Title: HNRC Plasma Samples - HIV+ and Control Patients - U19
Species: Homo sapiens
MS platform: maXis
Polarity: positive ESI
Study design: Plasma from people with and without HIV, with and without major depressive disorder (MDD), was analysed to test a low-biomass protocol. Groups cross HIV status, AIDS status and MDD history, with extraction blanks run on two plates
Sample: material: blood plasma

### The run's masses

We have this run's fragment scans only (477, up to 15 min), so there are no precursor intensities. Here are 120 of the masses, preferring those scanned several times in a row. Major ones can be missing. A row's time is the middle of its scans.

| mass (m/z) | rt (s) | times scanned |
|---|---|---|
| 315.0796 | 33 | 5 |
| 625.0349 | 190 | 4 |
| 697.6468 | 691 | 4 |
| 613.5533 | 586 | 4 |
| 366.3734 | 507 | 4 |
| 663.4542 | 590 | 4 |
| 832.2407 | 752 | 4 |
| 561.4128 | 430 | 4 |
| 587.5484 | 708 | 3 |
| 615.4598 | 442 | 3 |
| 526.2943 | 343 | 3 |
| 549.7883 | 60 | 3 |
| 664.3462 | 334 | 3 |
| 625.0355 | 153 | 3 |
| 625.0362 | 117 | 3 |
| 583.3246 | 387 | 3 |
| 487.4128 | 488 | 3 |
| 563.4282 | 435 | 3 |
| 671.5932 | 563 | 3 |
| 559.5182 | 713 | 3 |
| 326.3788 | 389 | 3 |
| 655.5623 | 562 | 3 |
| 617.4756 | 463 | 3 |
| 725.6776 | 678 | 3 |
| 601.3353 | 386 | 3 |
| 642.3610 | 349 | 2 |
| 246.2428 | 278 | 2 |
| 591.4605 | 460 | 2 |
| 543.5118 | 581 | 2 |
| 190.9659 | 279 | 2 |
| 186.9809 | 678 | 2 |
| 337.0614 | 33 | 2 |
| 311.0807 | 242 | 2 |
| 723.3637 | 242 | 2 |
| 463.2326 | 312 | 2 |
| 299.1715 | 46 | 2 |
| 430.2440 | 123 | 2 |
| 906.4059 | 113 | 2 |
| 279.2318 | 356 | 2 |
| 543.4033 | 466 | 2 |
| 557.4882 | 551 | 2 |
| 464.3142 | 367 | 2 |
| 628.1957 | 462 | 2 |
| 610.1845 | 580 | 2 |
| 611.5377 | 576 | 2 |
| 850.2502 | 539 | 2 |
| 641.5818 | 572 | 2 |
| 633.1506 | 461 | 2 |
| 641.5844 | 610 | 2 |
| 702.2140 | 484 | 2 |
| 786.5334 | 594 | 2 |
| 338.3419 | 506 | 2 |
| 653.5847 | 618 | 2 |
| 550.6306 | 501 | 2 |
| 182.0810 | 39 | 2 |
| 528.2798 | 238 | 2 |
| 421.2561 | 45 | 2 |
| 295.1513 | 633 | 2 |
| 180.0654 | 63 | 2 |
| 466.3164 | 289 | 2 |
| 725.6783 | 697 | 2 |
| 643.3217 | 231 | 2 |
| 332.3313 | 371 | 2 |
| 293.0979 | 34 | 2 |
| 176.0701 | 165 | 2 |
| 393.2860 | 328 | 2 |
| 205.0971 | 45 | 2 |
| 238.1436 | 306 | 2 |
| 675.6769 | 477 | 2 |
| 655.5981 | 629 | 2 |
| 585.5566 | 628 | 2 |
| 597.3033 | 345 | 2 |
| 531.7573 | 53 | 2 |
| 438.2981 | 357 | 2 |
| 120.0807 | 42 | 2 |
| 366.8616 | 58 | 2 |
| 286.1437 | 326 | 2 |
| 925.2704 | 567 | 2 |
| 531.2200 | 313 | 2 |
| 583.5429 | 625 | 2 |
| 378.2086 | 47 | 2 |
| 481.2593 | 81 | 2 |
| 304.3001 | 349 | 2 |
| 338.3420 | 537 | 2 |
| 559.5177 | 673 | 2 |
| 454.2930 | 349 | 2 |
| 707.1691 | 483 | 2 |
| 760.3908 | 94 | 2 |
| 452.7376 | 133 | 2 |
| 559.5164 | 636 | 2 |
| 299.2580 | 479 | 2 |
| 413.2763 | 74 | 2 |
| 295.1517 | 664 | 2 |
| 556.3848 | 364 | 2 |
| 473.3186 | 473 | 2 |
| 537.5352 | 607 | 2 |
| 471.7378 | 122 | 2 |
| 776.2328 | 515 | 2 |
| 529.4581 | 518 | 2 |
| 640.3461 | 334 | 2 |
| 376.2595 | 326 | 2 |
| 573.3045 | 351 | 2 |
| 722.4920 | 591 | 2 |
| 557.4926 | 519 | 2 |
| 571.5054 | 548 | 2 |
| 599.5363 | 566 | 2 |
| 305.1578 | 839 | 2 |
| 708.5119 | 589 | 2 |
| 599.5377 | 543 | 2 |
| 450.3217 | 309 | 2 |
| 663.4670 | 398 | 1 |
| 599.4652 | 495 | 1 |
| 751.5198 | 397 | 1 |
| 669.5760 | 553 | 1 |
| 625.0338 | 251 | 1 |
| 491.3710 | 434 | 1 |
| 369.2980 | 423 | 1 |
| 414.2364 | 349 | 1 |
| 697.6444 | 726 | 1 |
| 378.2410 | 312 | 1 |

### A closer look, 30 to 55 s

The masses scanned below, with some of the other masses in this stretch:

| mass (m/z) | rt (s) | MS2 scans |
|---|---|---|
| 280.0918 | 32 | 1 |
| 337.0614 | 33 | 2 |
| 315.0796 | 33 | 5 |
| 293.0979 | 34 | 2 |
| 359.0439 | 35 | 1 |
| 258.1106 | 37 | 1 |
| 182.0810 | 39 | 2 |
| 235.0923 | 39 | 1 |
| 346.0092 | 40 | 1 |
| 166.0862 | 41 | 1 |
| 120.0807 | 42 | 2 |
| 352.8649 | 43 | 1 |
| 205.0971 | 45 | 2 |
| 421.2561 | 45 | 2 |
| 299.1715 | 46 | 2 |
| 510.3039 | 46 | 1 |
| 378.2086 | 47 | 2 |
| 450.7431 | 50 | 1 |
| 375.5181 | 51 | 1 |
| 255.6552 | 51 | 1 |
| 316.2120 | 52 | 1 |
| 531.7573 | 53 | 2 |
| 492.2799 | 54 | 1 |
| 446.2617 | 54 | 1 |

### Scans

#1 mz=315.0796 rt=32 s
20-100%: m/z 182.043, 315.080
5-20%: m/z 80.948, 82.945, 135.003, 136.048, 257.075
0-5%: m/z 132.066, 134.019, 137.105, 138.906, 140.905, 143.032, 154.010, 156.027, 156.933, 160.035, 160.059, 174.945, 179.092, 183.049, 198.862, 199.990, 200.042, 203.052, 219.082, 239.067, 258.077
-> Tentatively EDTA, O=C(O)CN(CCN(CC(=O)O)CC(=O)O)CC(=O)O (C10H16N2O8, [M+Na]+). Likely class: Carboxylic acids and derivatives.
Candidates for C10H16N2O8 [M+Na]+, with the chance of each: EDTA, O=C(O)CN(CCN(CC(=O)O)CC(=O)O)CC(=O)O, p=58% | not listed, p=42%
Peak assignments: 315.080: C10H16N2NaO8+ precursor | 257.075: C8H14N2NaO6+ loss of C2H2O2 | 239.067: C10H11N2O5+ | 182.043: C6H9NNaO4+ | 179.092: C7H15O5+ | 156.027: C4H7NNaO4+ | 143.032: C4H8NaO4+ | 137.105: C6H14N2Na+ | 135.003: C2H3N2O5+ | 132.066: C5H10NO3+

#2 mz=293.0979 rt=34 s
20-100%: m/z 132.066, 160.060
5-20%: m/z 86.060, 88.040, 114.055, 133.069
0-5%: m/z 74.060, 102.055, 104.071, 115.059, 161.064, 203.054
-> Elutes with scan 1, and together they fit one molecule, C10H16N2O8, as [M+Na]+ there and [M+H]+ here. C10H16N2O8, seen as [M+H]+. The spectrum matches EDTA, O=C(O)CN(CCN(CC(=O)O)CC(=O)O)CC(=O)O (MSI level 2). (Organic acids and derivatives / Carboxylic acids and derivatives).
Peak assignments: 160.060: C6H10NO4+ (piece *CCN(CC(=O)O)CC(=O)O) | 132.066: C5H10NO3+ | 114.055: C5H8NO2+ | 104.071: C4H10NO2+ | 102.055: C4H8NO2+ | 88.040: C3H6NO2+ | 86.060: C4H8NO+ | 74.060: C3H8NO+

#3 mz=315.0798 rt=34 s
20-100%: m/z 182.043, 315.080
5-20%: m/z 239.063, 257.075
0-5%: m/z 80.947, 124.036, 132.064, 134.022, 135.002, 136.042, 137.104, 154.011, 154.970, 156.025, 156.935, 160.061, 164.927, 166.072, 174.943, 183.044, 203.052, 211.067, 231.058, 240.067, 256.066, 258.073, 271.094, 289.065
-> Elutes with scan 2, and together they fit one molecule, C10H16N2O8, as [M+H]+ there and [M+Na]+ here. Likely EDTA, O=C(O)CN(CCN(CC(=O)O)CC(=O)O)CC(=O)O (C10H16N2O8, [M+Na]+). Likely class: Carboxylic acids and derivatives.
Candidates for C10H16N2O8 [M+Na]+, with the chance of each: EDTA, O=C(O)CN(CCN(CC(=O)O)CC(=O)O)CC(=O)O, p=90% | not listed, p=10%
Peak assignments: 315.080: C10H16N2NaO8+ precursor | 257.075: C8H14N2NaO6+ loss of C2H2O2 | 239.063: C8H12N2NaO5+ loss of C2H4O3 | 231.058: C6H12N2NaO6+ loss of C4H4O2 | 203.052: C6H12NaO6+ | 182.043: C6H9NNaO4+ | 160.061: C6H10NO4+ (piece *CCN(CC(=O)O)CC(=O)O) | 154.011: C4H5NNaO4+ | 137.104: C6H14N2Na+

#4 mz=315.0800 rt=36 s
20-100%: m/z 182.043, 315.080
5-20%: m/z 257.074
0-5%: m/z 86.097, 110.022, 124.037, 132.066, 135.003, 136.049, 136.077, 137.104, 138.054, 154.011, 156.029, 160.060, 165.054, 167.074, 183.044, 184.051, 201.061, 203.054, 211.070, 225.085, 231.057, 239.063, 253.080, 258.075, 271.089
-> Appears at about the same time as scan 2, and the two masses fit one molecule, C10H16N2O8, as [M+H]+ there and [M+Na]+ here. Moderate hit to EDTA, O=C(O)CN(CCN(CC(=O)O)CC(=O)O)CC(=O)O; C10H16N2O8 as [M+Na]+. The formula is firmer than the structure. Compound class: Organic acids and derivatives > Carboxylic acids and derivatives.
Peak assignments: 315.080: C10H16N2NaO8+ precursor | 257.074: C8H14N2NaO6+ loss of C2H2O2 | 239.063: C8H12N2NaO5+ loss of C2H4O3 | 182.043: C6H9NNaO4+ | 156.029: C6H6NO4+ | 154.011: C4H5NNaO4+

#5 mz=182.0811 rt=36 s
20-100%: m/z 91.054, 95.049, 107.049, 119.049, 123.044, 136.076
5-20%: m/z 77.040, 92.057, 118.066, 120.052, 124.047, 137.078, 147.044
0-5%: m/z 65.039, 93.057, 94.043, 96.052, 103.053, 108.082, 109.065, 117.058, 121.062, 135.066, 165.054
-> [M+H]+ of Tyrosine (C9H11NO3); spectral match. NC(Cc1ccc(O)cc1)C(=O)O. Belongs to Organic acids and derivatives / Carboxylic acids and derivatives.
Peak assignments: 165.054: C9H9O3+ loss of NH3 | 147.044: C9H7O2+ loss of H2O + NH3 | 136.076: C8H10NO+ tyrosine immonium | 123.044: C7H7O2+ loss of C2H5NO | 119.049: C8H7O+ loss of CH5NO2 | 118.066: C8H8N+ loss of CH2O2 + H2O | 109.065: C7H9O+ (piece *Cc1ccc(O)cc1) | 107.049: C7H7O+ hydroxybenzyl | 95.049: C6H7O+ (piece *c1ccc(O)cc1) | 91.054: C7H7+ benzyl/tropylium | 65.039: C5H5+

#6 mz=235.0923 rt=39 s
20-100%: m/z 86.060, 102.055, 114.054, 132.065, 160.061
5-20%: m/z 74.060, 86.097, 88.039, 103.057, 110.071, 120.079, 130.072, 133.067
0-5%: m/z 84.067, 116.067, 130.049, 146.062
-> Tentatively Ethylenediaminetriacetic acid, O=C(O)CNCCN(CC(=O)O)CC(=O)O (C8H14N2O6, [M+H]+). Likely class: Carboxylic acids and derivatives.
Candidates for C8H14N2O6 [M+H]+, with the chance of each: Ethylenediaminetriacetic acid, O=C(O)CNCCN(CC(=O)O)CC(=O)O, p=64% | not listed, p=36%
Peak assignments: 160.061: C6H10NO4+ loss of C2H5NO2 | 132.065: C5H10NO3+ | 130.049: C5H8NO3+ | 114.054: C5H8NO2+ | 102.055: C4H8NO2+ | 88.039: C3H6NO2+ | 86.097: C5H12N+ | 86.060: C4H8NO+ | 74.060: C3H8NO+

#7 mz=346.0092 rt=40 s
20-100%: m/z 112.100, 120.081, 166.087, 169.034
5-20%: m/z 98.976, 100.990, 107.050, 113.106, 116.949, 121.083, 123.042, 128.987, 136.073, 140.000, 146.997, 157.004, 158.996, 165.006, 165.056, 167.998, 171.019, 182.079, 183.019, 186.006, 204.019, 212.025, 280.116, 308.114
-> Small ions: 120.081 C8H10N+, 107.050 C7H7O+. Commonly read as 120.081 (phenylalanine immonium), though other structures fit. No confident formula. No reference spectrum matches.

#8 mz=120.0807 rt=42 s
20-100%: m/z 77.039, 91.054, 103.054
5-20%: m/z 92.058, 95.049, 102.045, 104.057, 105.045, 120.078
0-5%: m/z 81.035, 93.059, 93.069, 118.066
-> Composition C8H10N+; not identified further. Possibly formed in the source.
Peak assignments: 103.054: C8H7+ loss of NH3 | 91.054: C7H7+ loss of CH3N | 77.039: C6H5+ loss of C2H5N

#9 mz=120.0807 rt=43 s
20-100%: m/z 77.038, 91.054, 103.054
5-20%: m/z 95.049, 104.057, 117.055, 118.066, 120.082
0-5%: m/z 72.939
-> Composition C8H10N+; not identified further. Possibly formed in the source.
Peak assignments: 120.082: C8H10N+ precursor | 103.054: C8H7+ loss of NH3 | 91.054: C7H7+ loss of CH3N | 77.038: C6H5+ loss of C2H5N

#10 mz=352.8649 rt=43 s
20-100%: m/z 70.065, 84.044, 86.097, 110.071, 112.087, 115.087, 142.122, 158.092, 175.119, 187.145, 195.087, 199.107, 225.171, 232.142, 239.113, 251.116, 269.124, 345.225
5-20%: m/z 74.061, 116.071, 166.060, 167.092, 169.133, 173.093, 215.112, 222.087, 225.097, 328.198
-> Small ions: 116.071 C5H10NO2+, 115.087 C5H11N2O+, 112.087 C5H10N3+, 110.071 C5H8N3+, 86.097 C5H12N+, 84.044 C4H6NO+, 70.065 C4H8N+. Commonly read as 110.071 (histidine immonium), 86.097 (leucine or isoleucine immonium), 84.044 (glutamate or glutamine fragment), though other structures fit. No confident formula. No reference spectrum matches.

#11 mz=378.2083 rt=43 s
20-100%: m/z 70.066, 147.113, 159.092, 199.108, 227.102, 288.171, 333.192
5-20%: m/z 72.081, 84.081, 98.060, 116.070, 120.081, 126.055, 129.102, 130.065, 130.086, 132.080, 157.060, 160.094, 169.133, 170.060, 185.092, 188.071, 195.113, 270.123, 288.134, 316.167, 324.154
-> Small ions: 169.133 C9H17N2O+, 159.092 C10H11N2+, 157.060 C6H9N2O3+, 147.113 C6H15N2O2+, 130.086 C6H12NO2+, 130.065 C9H8N+, 129.102 C6H13N2O+, 126.055 C6H8NO2+, 120.081 C8H10N+, 116.070 C5H10NO2+, 98.060 C5H8NO+, 84.081 C5H10N+, 72.081 C4H10N+. Commonly read as 159.092 (tryptophan immonium), though other structures fit. No confident formula. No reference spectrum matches.

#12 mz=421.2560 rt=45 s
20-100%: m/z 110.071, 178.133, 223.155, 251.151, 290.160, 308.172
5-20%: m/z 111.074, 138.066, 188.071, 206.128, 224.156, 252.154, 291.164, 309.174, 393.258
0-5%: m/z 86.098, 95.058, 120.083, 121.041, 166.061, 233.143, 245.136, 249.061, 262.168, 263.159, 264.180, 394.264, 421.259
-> Small ions: 138.066 C6H8N3O+, 110.071 C5H8N3+. Commonly read as 110.071 (histidine immonium), though other structures fit. Tentative formulas, best first: C20H33N6O4+, score 0.13. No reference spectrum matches.

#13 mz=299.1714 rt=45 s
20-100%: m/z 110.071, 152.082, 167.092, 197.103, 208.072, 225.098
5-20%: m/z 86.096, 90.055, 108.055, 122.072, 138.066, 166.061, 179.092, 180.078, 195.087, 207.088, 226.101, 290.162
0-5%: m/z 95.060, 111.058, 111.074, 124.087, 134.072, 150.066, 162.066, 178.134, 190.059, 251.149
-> Best ion formula, uncertain: C13H23N4O4+.
Peak assignments: 225.098: C9H13N4O3+ loss of C4H10O | 208.072: C11H12O4+• | 197.103: C8H13N4O2+ | 195.087: C8H11N4O2+ | 179.092: C8H11N4O+ | 178.134: C10H16N3+ | 167.092: C7H11N4O+ | 166.061: C7H8N3O2+ | 162.066: C8H8N3O+ | 152.082: C7H10N3O+ | 150.066: C7H8N3O+ | 138.066: C6H8N3O+ | 122.072: C6H8N3+ | 110.071: C5H8N3+ | 108.055: C5H6N3+ | 90.055: C3H8NO2+ | 86.096: C5H12N+

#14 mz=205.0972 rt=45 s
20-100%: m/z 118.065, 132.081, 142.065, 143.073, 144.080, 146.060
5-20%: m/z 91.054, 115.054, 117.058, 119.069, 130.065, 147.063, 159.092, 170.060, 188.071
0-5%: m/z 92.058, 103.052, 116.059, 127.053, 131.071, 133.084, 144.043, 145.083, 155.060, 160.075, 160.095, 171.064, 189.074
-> [M+H]+, C11H12N2O2, NC(Cc1c[nH]c2ccccc12)C(=O)O, Tryptophan [level 2]. (Organoheterocyclic compounds > Indoles and derivatives).
Peak assignments: 188.071: C11H10NO2+ loss of NH3 | 170.060: C11H8NO+ loss of H2O + NH3 | 159.092: C10H11N2+ tryptophan immonium | 146.060: C9H8NO+ loss of C2H5NO | 144.080: C10H10N+ loss of CH3NO2 | 143.073: C10H9N+• | 142.065: C10H8N+ loss of CH5NO2 | 132.081: C9H10N+ (piece *Cc1c[nH]c2ccccc12) | 130.065: C9H8N+ indolylmethyl (quinolinium) | 118.065: C8H8N+ (piece *c1c[nH]c2ccccc12) | 115.054: C9H7+ loss of C2H6N2O2 | 91.054: C7H7+

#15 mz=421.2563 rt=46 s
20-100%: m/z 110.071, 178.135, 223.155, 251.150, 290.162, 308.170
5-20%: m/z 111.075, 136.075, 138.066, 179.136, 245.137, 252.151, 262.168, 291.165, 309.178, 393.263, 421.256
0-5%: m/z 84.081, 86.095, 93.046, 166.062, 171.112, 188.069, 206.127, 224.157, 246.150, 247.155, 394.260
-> Small ions: 138.066 C6H8N3O+, 110.071 C5H8N3+. Commonly read as 110.071 (histidine immonium), though other structures fit. Tentative formulas, best first: C20H33N6O4+, score 0.11. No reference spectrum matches.

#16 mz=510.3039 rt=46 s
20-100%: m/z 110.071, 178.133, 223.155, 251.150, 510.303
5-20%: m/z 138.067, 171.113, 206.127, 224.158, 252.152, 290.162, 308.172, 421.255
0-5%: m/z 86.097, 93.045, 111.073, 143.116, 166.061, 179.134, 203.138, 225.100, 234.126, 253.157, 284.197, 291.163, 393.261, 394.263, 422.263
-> [M+H]+ of C23H39N7O6; a weak lead is CC(C)CC(NC(=O)CNC(=O)C(CC(C)C)NC(=O)C(N)Cc1cnc[nH]1)C(=O)NC(C)C(=O)O or something close to it. Likely class: Polypeptides.
Candidates for C23H39N7O6 [M+H]+, with the chance of each: CC(C)CC(NC(=O)CNC(=O)C(CC(C)C)NC(=O)C(N)Cc1cnc[nH]1)C(=O)NC(C)C(=O)O, p=32% | CCC(C)C(NC(=O)C(N)Cc1cnc[nH]1)C(=O)NCC(=O)NC(CC(C)C)C(=O)NC(C)C(=O)O (in silico), p=3% | not listed, p=65%
Peak assignments: 510.303: C23H40N7O6+ precursor | 421.255: C20H33N6O4+ loss of C3H7NO2 | 308.172: C14H22N5O3+ | 290.162: C14H20N5O2+ | 251.150: C12H19N4O2+ | 223.155: C11H19N4O+ | 178.133: C10H16N3+ | 171.113: C8H15N2O2+ | 138.067: C8H10O2+• | 110.071: C5H8N3+

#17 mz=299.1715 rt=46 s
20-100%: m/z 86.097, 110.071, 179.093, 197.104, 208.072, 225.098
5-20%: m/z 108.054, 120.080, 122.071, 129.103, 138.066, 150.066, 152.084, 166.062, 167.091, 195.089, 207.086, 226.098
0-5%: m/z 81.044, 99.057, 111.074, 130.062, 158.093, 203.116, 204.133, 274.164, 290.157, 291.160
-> Best ion formula, uncertain: C13H23N4O4+.
Peak assignments: 225.098: C9H13N4O3+ loss of C4H10O | 208.072: C11H12O4+• | 197.104: C10H15NO3+• | 195.089: C10H13NO3+• | 179.093: C8H11N4O+ | 166.062: C7H8N3O2+ | 150.066: C7H8N3O+ | 138.066: C6H8N3O+ | 122.071: C6H8N3+ | 120.080: C8H10N+ | 110.071: C5H8N3+ | 86.097: C5H12N+ | 81.044: C4H5N2+

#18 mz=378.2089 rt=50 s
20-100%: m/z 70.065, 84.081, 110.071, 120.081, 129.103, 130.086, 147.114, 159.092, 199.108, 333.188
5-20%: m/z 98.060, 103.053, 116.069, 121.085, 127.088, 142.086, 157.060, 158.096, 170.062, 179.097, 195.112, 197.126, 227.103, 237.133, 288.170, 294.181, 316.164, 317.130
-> Neutral losses: CH3NO to 333.188. Small ions: 159.092 C10H11N2+, 142.086 C7H12NO2+, 130.086 C6H12NO2+, 129.103 C6H13N2O+, 120.081 C8H10N+, 110.071 C5H8N3+, 98.060 C5H8NO+, 84.081 C5H10N+, 70.065 C4H8N+. Commonly read as 159.092 (tryptophan immonium), 120.081 (phenylalanine immonium), 110.071 (histidine immonium), though other structures fit. No confident formula. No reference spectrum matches.

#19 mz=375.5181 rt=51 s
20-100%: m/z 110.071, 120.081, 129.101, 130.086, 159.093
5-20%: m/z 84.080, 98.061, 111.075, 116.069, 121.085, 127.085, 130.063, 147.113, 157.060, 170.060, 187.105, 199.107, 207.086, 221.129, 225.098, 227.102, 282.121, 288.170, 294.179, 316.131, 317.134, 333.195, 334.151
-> Small ions: 147.113 C6H15N2O2+, 120.081 C8H10N+, 110.071 C5H8N3+. Commonly read as 120.081 (phenylalanine immonium), 110.071 (histidine immonium), though other structures fit. No confident formula. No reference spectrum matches.

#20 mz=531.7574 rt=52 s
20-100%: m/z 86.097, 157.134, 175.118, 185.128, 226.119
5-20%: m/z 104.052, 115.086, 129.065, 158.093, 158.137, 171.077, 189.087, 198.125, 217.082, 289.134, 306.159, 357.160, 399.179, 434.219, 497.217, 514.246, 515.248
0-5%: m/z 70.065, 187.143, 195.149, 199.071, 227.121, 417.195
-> Small ions: 171.077 C7H11N2O3+, 158.093 C6H12N3O2+, 157.134 C8H17N2O+, 115.086 C5H11N2O+, 86.097 C5H12N+. Commonly read as 86.097 (leucine or isoleucine immonium), though other structures fit. No confident formula. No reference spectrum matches.

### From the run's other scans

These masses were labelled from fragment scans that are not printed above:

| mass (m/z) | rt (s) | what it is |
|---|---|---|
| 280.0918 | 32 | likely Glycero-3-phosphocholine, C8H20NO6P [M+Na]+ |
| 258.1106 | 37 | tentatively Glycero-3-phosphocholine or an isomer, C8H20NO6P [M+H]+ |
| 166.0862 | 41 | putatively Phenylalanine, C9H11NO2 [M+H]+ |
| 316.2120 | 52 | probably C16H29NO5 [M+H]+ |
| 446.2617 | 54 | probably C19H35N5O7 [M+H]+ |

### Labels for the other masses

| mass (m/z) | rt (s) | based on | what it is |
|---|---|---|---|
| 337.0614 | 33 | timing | probably [M+2Na-H]+ of the molecule that gives 293.0979 (putatively EDTA), usually a lab contaminant |
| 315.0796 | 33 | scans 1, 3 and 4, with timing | probably [M+Na]+ of the molecule that gives 293.0979 (putatively EDTA), usually a lab contaminant |
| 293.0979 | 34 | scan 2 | putatively EDTA, C10H16N2O8 [M+H]+, usually a lab contaminant |
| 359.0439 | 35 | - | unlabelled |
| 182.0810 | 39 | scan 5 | putatively Tyrosine, C9H11NO3 [M+H]+ |
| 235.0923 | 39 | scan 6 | tentatively Ethylenediaminetriacetic acid, C8H14N2O6 [M+H]+ |
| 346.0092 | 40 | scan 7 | unlabelled |
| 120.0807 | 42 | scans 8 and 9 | C8H10N+ |
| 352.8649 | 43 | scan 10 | unlabelled |
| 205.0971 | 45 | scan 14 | putatively Tryptophan, C11H12N2O2 [M+H]+ |
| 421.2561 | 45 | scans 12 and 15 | unlabelled |
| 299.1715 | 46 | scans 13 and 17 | tentatively C13H23N4O4+ |
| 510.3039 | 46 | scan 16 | tentatively CC(C)CC(NC(=O)CNC(=O)C(CC(C)C)NC(=O)C(N)Cc1cnc[nH]1)C(=O)NC(C)C(=O)O or an isomer, C23H39N7O6 [M+H]+ |
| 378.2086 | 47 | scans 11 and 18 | unlabelled |
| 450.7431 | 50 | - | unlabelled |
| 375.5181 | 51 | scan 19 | unlabelled |
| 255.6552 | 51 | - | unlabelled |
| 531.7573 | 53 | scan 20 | unlabelled |
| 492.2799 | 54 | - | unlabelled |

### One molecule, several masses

- At 34 s, 3 masses probably come from one molecule, putatively EDTA (C10H16N2O8), usually a lab contaminant: 293.0979 [M+H]+, 315.0796 [M+Na]+ and 337.0614 [M+2Na-H]+.